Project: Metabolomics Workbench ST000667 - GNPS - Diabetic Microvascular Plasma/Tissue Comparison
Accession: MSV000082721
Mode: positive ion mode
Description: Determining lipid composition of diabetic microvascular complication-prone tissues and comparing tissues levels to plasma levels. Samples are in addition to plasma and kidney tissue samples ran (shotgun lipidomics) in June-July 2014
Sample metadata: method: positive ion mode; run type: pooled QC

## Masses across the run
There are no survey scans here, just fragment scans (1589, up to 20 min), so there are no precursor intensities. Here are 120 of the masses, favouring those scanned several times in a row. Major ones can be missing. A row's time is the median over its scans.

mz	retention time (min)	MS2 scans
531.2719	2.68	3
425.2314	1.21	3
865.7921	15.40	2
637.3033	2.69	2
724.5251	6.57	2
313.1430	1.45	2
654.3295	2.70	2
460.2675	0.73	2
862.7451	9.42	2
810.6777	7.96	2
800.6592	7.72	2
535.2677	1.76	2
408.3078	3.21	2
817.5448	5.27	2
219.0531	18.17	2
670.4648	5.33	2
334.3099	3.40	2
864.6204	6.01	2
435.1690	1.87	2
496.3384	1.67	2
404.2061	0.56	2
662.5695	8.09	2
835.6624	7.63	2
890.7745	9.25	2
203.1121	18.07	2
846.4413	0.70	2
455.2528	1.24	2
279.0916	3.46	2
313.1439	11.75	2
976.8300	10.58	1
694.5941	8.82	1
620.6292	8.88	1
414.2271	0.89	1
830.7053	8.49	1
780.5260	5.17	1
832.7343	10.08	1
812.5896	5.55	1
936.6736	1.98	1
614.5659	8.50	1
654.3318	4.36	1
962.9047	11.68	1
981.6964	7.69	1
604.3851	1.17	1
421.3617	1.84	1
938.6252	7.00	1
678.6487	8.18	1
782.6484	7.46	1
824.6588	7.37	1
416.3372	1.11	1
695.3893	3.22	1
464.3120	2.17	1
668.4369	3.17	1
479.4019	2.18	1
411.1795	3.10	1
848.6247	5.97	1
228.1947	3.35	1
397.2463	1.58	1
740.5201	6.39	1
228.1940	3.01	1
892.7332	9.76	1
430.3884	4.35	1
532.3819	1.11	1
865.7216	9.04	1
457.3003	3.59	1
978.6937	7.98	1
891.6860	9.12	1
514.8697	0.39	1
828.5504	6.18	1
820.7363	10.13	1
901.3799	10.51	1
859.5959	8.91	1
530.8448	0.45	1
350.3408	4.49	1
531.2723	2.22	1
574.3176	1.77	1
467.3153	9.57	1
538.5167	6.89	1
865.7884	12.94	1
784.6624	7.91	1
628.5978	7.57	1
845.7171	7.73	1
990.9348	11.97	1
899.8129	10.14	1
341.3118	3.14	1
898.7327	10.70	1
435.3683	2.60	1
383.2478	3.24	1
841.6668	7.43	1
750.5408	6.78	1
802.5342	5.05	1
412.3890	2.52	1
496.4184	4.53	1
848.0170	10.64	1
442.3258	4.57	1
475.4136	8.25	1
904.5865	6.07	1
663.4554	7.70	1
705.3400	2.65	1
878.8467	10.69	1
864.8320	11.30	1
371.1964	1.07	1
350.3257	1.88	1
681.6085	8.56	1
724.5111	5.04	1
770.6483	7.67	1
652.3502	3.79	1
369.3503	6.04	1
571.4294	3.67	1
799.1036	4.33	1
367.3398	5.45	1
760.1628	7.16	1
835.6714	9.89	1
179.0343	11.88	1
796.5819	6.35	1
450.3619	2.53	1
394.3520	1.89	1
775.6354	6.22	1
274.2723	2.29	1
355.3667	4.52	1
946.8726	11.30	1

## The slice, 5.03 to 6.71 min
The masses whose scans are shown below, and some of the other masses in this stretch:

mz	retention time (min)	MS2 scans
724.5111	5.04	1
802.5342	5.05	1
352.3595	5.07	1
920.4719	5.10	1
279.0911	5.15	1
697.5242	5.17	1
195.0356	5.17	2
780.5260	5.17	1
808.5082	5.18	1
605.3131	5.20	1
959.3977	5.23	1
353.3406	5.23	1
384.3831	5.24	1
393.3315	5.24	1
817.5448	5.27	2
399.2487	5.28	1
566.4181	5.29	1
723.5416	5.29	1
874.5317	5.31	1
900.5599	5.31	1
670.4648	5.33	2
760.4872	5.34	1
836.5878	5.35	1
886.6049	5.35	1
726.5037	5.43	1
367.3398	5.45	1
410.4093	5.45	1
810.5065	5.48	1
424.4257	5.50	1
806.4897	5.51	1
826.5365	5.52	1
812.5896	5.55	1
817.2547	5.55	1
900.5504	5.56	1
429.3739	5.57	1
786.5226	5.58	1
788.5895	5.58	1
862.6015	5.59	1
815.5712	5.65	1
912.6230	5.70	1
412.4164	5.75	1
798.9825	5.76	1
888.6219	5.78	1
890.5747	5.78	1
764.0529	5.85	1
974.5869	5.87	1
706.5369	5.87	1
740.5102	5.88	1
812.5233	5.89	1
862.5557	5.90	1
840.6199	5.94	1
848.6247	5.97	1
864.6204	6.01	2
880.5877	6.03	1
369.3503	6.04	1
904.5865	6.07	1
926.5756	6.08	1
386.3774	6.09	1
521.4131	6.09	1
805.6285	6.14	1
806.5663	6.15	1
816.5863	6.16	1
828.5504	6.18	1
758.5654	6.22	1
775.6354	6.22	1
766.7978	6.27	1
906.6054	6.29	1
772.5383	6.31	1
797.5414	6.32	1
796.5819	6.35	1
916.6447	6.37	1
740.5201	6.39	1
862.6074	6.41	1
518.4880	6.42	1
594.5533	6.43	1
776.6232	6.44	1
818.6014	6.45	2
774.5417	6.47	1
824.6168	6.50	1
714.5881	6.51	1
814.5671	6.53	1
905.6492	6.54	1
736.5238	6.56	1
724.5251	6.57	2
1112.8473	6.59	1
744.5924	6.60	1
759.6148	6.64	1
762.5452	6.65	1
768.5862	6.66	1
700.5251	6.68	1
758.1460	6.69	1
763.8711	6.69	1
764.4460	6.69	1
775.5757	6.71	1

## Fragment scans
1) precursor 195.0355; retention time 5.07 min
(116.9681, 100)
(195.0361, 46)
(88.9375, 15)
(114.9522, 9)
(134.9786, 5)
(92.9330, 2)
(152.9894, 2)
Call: Likely inorganic or metal-containing ion.

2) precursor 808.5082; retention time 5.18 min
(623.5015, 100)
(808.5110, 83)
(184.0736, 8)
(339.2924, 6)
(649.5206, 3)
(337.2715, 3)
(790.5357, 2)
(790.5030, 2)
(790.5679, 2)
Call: PS 38:6, C44H74NO10P, [M+H]+; phosphatidylserine by its class-specific fragments.

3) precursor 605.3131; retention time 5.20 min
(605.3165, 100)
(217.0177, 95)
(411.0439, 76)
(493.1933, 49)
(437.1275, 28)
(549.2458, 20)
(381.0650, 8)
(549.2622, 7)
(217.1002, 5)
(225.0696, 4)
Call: Tentatively Bis (2,4-di-tert-butylphenyl) pentaerythritol diphosphite, CC(C)(C)c1ccc(OP2OCC3(CO2)COP(Oc2ccc(C(C)(C)C)cc2C(C)(C)C)OC3)c(C(C)(C)C)c1 (C33H50O6P2, [M+H]+).
Peaks: 605.3165 C33H51O6P2+ (precursor) | 493.1933 C25H35O6P2+ (loss of C8H16) | 437.1275 C21H27O6P2+ (loss of C12H24) | 381.0650 C17H19O6P2+ | 217.0177 C8H11O3P2+
Possible structures for C33H50O6P2 [M+H]+ (probability): Bis (2,4-di-tert-butylphenyl) pentaerythritol diphosphite, CC(C)(C)c1ccc(OP2OCC3(CO2)COP(Oc2ccc(C(C)(C)C)cc2C(C)(C)C)OC3)c(C(C)(C)C)c1: 0.70 | CC(C)(C)c1cccc(C(C)(C)C)c1OP1OCC2(CO1)COP(Oc1c(C(C)(C)C)cccc1C(C)(C)C)OC2: 0.05 | other: 0.25

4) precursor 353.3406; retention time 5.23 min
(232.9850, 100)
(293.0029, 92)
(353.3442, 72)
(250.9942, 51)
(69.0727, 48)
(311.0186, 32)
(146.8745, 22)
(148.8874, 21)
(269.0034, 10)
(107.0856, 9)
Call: Low-mass fragments fit 107.0856 C8H11+. No formula scored well. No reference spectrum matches.

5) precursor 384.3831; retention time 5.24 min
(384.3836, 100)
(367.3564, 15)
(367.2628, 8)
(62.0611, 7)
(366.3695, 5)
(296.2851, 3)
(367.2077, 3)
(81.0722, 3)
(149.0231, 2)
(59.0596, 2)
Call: [M+H]+ of NAE 22:0, C24H49NO2 (rule-based lipid annotation).
Peaks: 384.3836 C24H50NO2+ (precursor) | 367.3564 C24H47O2+ (loss of NH3) | 62.0611 C2H8NO+

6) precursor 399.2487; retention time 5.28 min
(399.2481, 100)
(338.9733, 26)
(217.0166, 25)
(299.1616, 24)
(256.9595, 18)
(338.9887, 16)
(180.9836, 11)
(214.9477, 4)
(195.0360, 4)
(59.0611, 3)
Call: Ion formula C18H40O7P+; adduct and structure open. This scan alone may not settle the call.

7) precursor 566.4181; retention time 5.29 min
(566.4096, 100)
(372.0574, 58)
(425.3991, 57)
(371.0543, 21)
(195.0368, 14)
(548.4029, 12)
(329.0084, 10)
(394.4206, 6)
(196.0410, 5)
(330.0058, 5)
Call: Level 3: LPE 24:0 | C29H60NO7P | [M+H]+.
Peaks: 548.4029 C29H59NO6P+ (loss of H2O) | 425.3991 C27H53O3+ (loss of C2H8NO4P)

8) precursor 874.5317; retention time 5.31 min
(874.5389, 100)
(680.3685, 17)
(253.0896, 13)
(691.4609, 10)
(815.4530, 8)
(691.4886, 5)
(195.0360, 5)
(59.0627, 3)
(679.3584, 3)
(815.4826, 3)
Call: Best ion formula, uncertain: C43H82NNaO13P+. Another ion of the same compound would help confirm this.

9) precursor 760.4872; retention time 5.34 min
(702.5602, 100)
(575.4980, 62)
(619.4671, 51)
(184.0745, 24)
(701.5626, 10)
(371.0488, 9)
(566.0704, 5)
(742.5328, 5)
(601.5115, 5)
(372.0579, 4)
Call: Best ion formula, uncertain: C43H71NO8P+.

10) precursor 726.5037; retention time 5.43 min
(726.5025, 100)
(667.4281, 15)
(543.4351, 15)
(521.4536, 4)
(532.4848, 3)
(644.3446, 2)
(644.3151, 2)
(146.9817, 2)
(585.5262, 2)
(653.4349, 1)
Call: [M+Na]+ of PC 30:1, C38H74NO8P.
Peaks: 726.5025 C38H74NNaO8P+ (precursor) | 667.4281 C35H65NaO8P+ (loss of C3H9N) | 146.9817 C2H5NaO4P+

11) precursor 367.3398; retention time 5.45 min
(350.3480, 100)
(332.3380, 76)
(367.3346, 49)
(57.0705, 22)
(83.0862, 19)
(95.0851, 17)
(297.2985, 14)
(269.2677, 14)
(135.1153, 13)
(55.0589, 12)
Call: Low-mass fragments fit 95.0851 C7H11+, 83.0862 C6H11+, 57.0705 C4H9+. No formula scored well. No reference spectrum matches.

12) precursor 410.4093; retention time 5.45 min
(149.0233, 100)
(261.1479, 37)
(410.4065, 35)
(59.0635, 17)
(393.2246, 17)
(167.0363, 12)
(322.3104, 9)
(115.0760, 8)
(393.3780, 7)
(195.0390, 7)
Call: Likely formula C25H51N3O ([M+H]+, ion C25H52N3O+). Some main peaks are unassigned, so the spectrum may be mixed.

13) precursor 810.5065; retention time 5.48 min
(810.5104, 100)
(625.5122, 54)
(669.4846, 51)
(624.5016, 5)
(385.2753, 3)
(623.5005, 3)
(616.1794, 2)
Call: [M+H]+ of PE 42:11, C47H72NO8P (rule-based lipid annotation).
Peaks: 810.5104 C47H73NO8P+ (precursor) | 623.5005 C41H67O4+ (loss of C6H6NO4P) | 385.2753 C25H37O3+

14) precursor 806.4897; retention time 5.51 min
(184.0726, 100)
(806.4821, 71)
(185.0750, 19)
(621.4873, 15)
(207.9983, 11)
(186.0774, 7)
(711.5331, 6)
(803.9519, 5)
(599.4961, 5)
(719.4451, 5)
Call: Ion formula C42H74NNaO10P+; adduct and structure open. Likely class: Glycerophospholipids. Another ion of the same compound would help confirm this.
Peaks: 207.9983 C3H8NNaO6P+

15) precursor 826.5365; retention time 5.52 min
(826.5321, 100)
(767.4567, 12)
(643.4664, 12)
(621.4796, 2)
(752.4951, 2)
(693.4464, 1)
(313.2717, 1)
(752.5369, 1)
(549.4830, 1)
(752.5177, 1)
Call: [M+Na]+ of PC 38:7, C46H78NO8P.
Peaks: 826.5321 C46H78NNaO8P+ (precursor) | 767.4567 C43H69NaO8P+ (loss of C3H9N) | 549.4830 C33H66NaO4+ | 313.2717 C19H37O3+

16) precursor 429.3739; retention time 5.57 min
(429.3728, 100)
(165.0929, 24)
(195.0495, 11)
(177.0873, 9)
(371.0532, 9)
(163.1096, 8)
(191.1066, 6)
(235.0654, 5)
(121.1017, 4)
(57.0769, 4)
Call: Ion formula C29H49O2+; adduct and structure open. This scan alone may not settle the call.

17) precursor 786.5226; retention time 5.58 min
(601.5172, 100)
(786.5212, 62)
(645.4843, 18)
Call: Ion formula C42H77NO10P+; adduct and structure open.
Peaks: 786.5212 C42H77NO10P+ (precursor) | 645.4843 C36H70O7P+ (loss of C6H7NO3) | 601.5172 C39H69O4+ (loss of C3H8NO6P)

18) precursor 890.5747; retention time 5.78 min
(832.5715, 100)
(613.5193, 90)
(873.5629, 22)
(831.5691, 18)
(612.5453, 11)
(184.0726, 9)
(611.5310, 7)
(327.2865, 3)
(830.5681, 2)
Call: Ion formula C46H85NO13P+; adduct and structure open. Likely class: Glycerophospholipids.
Peaks: 613.5193 C40H69O4+ | 184.0726 C5H15NO4P+

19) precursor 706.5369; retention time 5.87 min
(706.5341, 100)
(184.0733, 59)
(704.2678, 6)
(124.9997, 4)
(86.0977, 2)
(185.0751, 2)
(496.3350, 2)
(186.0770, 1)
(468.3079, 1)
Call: Lipid: PC 30:0 (C38H76NO8P, [M+H]+).
Peaks: 706.5341 C38H77NO8P+ (precursor) | 184.0733 C5H15NO4P+ | 124.9997 C2H6O4P+

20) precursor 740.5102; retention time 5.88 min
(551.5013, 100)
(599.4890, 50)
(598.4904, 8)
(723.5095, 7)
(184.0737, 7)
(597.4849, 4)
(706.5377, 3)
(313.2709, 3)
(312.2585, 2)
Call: Best ion formula, uncertain: C41H73NO8P+. What was isolated is the M+2 isotope of that ion.

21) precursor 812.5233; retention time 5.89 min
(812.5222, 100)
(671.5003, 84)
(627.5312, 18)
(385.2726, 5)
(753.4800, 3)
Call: Best ion formula, uncertain: C47H75NO8P+.

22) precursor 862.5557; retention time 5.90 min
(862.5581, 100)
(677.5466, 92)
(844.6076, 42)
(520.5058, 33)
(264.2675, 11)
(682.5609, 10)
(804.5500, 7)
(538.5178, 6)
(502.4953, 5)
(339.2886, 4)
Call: PS 42:7, C48H80NO10P, [M+H]+; phosphatidylserine by its class-specific fragments.
Peaks: 862.5581 C48H81NO10P+ (precursor) | 804.5500 C46H79NO8P+ (loss of C2H2O2) | 682.5609 C40H76NO7+ (loss of C8H5O3P) | 538.5178 C34H68NO3+ | 520.5058 C34H66NO2+ | 502.4953 C34H64NO+ | 339.2886 C21H39O3+ | 264.2675 C18H34N+

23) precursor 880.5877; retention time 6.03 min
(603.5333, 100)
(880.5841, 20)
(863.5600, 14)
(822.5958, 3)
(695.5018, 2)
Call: Level 3: PI 36:2 | C45H83O13P | [M+NH4]+.
Peaks: 880.5841 C45H87NO13P+ (precursor) | 863.5600 C45H84O13P+ (loss of NH3) | 603.5333 C39H71O4+

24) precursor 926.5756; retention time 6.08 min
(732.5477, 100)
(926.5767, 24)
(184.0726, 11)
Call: Ion formula C47H86NNaO13P+; adduct and structure open. Another ion of the same compound would help confirm this.

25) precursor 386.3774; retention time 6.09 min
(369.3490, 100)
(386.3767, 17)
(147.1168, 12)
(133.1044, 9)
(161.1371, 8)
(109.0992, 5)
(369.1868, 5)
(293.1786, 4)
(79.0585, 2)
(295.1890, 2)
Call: Best ion formula, uncertain: C27H48N+. Another ion of the same compound would help confirm this.
Peaks: 386.3767 C27H48N+ (precursor) | 369.3490 C27H45+ (loss of NH3) | 147.1168 C11H15+

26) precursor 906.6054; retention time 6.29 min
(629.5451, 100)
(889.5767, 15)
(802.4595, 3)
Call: PI 38:3, C47H85O13P, [M+NH4]+; phosphatidylinositol by its class-specific fragments.
Peaks: 889.5767 C47H86O13P+ (loss of NH3)

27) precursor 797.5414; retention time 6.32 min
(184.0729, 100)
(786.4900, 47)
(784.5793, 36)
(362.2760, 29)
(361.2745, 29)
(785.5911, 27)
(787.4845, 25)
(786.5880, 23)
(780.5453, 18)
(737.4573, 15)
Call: Best ion formula, uncertain: C43H78N2O9P+.
Peaks: 780.5453 C43H77N2O8P+• | 737.4573 C40H68NO9P+• | 184.0729 C5H15NO4P+

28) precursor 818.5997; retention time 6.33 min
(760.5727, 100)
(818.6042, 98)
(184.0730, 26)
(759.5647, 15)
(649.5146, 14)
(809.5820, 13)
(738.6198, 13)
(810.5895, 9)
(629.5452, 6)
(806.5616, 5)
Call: Likely formula C48H84NO7P ([M+H]+, ion C48H85NO7P+). Likely class: Glycerophospholipids.
Peaks: 818.6042 C48H85NO7P+ (precursor) | 760.5727 C46H81O6P+• | 759.5647 C46H80O6P+ (loss of C2H5NO) | 184.0730 C5H15NO4P+

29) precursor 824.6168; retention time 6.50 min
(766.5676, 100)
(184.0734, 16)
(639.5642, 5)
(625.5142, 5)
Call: Best ion formula, uncertain: C47H87NO8P+.

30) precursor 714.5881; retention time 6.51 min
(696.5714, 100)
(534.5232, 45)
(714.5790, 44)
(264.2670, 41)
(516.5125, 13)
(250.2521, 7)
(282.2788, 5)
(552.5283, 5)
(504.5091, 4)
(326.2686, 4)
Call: [M+H]+ of HexCer 18:1;O2/17:0, C41H79NO8 (rule-based lipid annotation). Double-bond positions are not determined.
Peaks: 714.5790 C41H80NO8+ (precursor) | 534.5232 C35H68NO2+ (loss of C6H12O6) | 516.5125 C35H66NO+ (loss of C6H14O7) | 282.2788 C18H36NO+ | 264.2670 C18H34N+ | 250.2521 C17H32N+

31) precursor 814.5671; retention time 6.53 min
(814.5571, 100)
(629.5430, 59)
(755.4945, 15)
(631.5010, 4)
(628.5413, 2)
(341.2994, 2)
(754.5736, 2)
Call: Likely the lipid PC O-38:6 (C46H82NO7P, [M+Na]+). Another ion of the same compound would help confirm this.
Peaks: 755.4945 C43H73NaO7P+ (loss of C3H9N)

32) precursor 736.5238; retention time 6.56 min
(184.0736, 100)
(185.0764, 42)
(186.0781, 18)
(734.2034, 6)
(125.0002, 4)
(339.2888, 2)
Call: Lipid: PC O-34:6 (C42H74NO7P, [M+H]+).
Peaks: 184.0736 C5H15NO4P+ | 125.0002 C2H6O4P+

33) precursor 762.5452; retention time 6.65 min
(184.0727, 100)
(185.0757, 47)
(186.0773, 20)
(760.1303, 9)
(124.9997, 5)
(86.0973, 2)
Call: Best ion formula, uncertain: C44H77NO7P+.
Peaks: 184.0727 C5H15NO4P+ | 124.9997 C2H6O4P+

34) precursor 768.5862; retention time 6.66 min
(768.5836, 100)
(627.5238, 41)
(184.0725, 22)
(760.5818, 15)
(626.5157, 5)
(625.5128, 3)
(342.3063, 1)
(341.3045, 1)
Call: Level 3: PC O-36:4 | C44H82NO7P | [M+H]+.
Peaks: 768.5836 C44H83NO7P+ (precursor) | 626.5157 C33H73NO7P+ (loss of C11H10) | 184.0725 C5H15NO4P+

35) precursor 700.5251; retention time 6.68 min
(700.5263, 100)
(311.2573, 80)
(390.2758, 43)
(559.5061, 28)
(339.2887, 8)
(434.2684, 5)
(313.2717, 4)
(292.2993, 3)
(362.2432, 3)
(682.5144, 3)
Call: Likely formula C39H74NO7P ([M+H]+, ion C39H75NO7P+).
Peaks: 700.5263 C39H75NO7P+ (precursor) | 559.5061 C37H67O3+ (loss of C2H8NO4P) | 434.2684 C21H41NO6P+ | 390.2758 C20H41NO4P+ | 339.2887 C21H39O3+ | 313.2717 C19H37O3+ | 311.2573 C19H35O3+ | 292.2993 C20H38N+

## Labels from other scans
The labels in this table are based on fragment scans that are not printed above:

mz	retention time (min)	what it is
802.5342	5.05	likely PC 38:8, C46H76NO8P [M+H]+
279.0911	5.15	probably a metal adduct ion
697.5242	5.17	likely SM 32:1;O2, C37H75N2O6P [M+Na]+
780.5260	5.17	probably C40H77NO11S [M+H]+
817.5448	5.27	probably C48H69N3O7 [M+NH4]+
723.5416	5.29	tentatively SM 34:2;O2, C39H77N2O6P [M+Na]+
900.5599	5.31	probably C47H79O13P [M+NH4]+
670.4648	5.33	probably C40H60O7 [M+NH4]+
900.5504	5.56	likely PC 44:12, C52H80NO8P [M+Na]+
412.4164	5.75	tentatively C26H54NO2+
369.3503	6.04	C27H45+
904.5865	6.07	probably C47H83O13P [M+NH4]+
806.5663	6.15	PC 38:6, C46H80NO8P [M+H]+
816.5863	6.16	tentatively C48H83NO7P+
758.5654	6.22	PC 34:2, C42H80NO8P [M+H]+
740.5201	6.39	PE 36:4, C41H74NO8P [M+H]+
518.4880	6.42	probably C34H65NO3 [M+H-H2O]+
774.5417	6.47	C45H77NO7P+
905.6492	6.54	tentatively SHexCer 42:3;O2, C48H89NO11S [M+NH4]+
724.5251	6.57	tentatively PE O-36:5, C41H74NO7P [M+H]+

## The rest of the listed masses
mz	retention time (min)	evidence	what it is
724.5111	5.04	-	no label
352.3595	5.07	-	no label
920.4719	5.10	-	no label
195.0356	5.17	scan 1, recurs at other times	probably an inorganic or metal-containing ion (perhaps background, or a peak's tail)
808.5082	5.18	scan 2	PS 38:6, C44H74NO10P [M+H]+
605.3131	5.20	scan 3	tentatively Bis (2,4-di-tert-butylphenyl) pentaerythritol diphosphite, C33H50O6P2 [M+H]+, usually a lab contaminant
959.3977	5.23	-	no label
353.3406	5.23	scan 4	no label
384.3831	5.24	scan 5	NAE 22:0, C24H49NO2 [M+H]+
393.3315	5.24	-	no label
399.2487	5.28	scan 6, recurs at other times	probably C18H40O7P+ (perhaps background, or a peak's tail)
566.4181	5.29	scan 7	LPE 24:0, C29H60NO7P [M+H]+
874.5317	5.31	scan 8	tentatively C43H82NNaO13P+
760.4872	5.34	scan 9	tentatively C43H71NO8P+
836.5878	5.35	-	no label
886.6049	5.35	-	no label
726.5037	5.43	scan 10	PC 30:1, C38H74NO8P [M+Na]+
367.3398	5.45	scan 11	no label
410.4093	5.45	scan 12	probably C25H51N3O [M+H]+ (the spectrum may be mixed)
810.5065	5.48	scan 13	PE 42:11, C47H72NO8P [M+H]+
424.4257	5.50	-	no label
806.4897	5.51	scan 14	probably C42H74NNaO10P+
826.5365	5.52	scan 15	PC 38:7, C46H78NO8P [M+Na]+
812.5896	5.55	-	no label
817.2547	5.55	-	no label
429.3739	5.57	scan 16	probably C29H49O2+
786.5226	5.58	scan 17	C42H77NO10P+
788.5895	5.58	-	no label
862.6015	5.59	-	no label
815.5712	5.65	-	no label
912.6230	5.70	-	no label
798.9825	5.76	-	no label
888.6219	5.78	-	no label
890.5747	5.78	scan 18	C46H85NO13P+
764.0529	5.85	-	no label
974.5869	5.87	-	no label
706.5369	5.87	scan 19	PC 30:0, C38H76NO8P [M+H]+
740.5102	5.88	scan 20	perhaps an isotope peak of C41H73NO8P+
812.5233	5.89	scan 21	tentatively C47H75NO8P+
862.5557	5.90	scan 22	PS 42:7, C48H80NO10P [M+H]+
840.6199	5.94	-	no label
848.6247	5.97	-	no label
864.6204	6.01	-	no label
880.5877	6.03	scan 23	PI 36:2, C45H83O13P [M+NH4]+
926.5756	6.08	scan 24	probably C47H86NNaO13P+
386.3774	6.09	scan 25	tentatively C27H48N+
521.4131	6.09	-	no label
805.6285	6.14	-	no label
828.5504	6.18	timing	probably [M+Na]+ of the molecule that gives 806.5663 (PC 38:6)
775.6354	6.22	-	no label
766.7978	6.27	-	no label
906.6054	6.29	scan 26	PI 38:3, C47H85O13P [M+NH4]+
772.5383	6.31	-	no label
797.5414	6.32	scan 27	tentatively C43H78N2O9P+
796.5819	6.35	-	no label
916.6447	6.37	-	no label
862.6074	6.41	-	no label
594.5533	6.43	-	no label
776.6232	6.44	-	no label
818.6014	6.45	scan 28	probably C48H84NO7P [M+H]+
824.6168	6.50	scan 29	tentatively C47H87NO8P+
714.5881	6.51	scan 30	HexCer 18:1;O2/17:0, C41H79NO8 [M+H]+
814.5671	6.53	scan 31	likely PC O-38:6, C46H82NO7P [M+Na]+
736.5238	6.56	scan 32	PC O-34:6, C42H74NO7P [M+H]+
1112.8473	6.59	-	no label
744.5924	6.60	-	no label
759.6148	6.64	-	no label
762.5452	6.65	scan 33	tentatively C44H77NO7P+
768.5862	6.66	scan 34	PC O-36:4, C44H82NO7P [M+H]+
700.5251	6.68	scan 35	probably C39H74NO7P [M+H]+
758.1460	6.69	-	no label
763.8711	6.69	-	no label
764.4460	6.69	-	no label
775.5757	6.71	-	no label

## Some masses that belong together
- At 6.15 min, 2 masses probably come from one molecule, PC 38:6 (C46H80NO8P): 806.5663 [M+H]+ and 828.5504 [M+Na]+.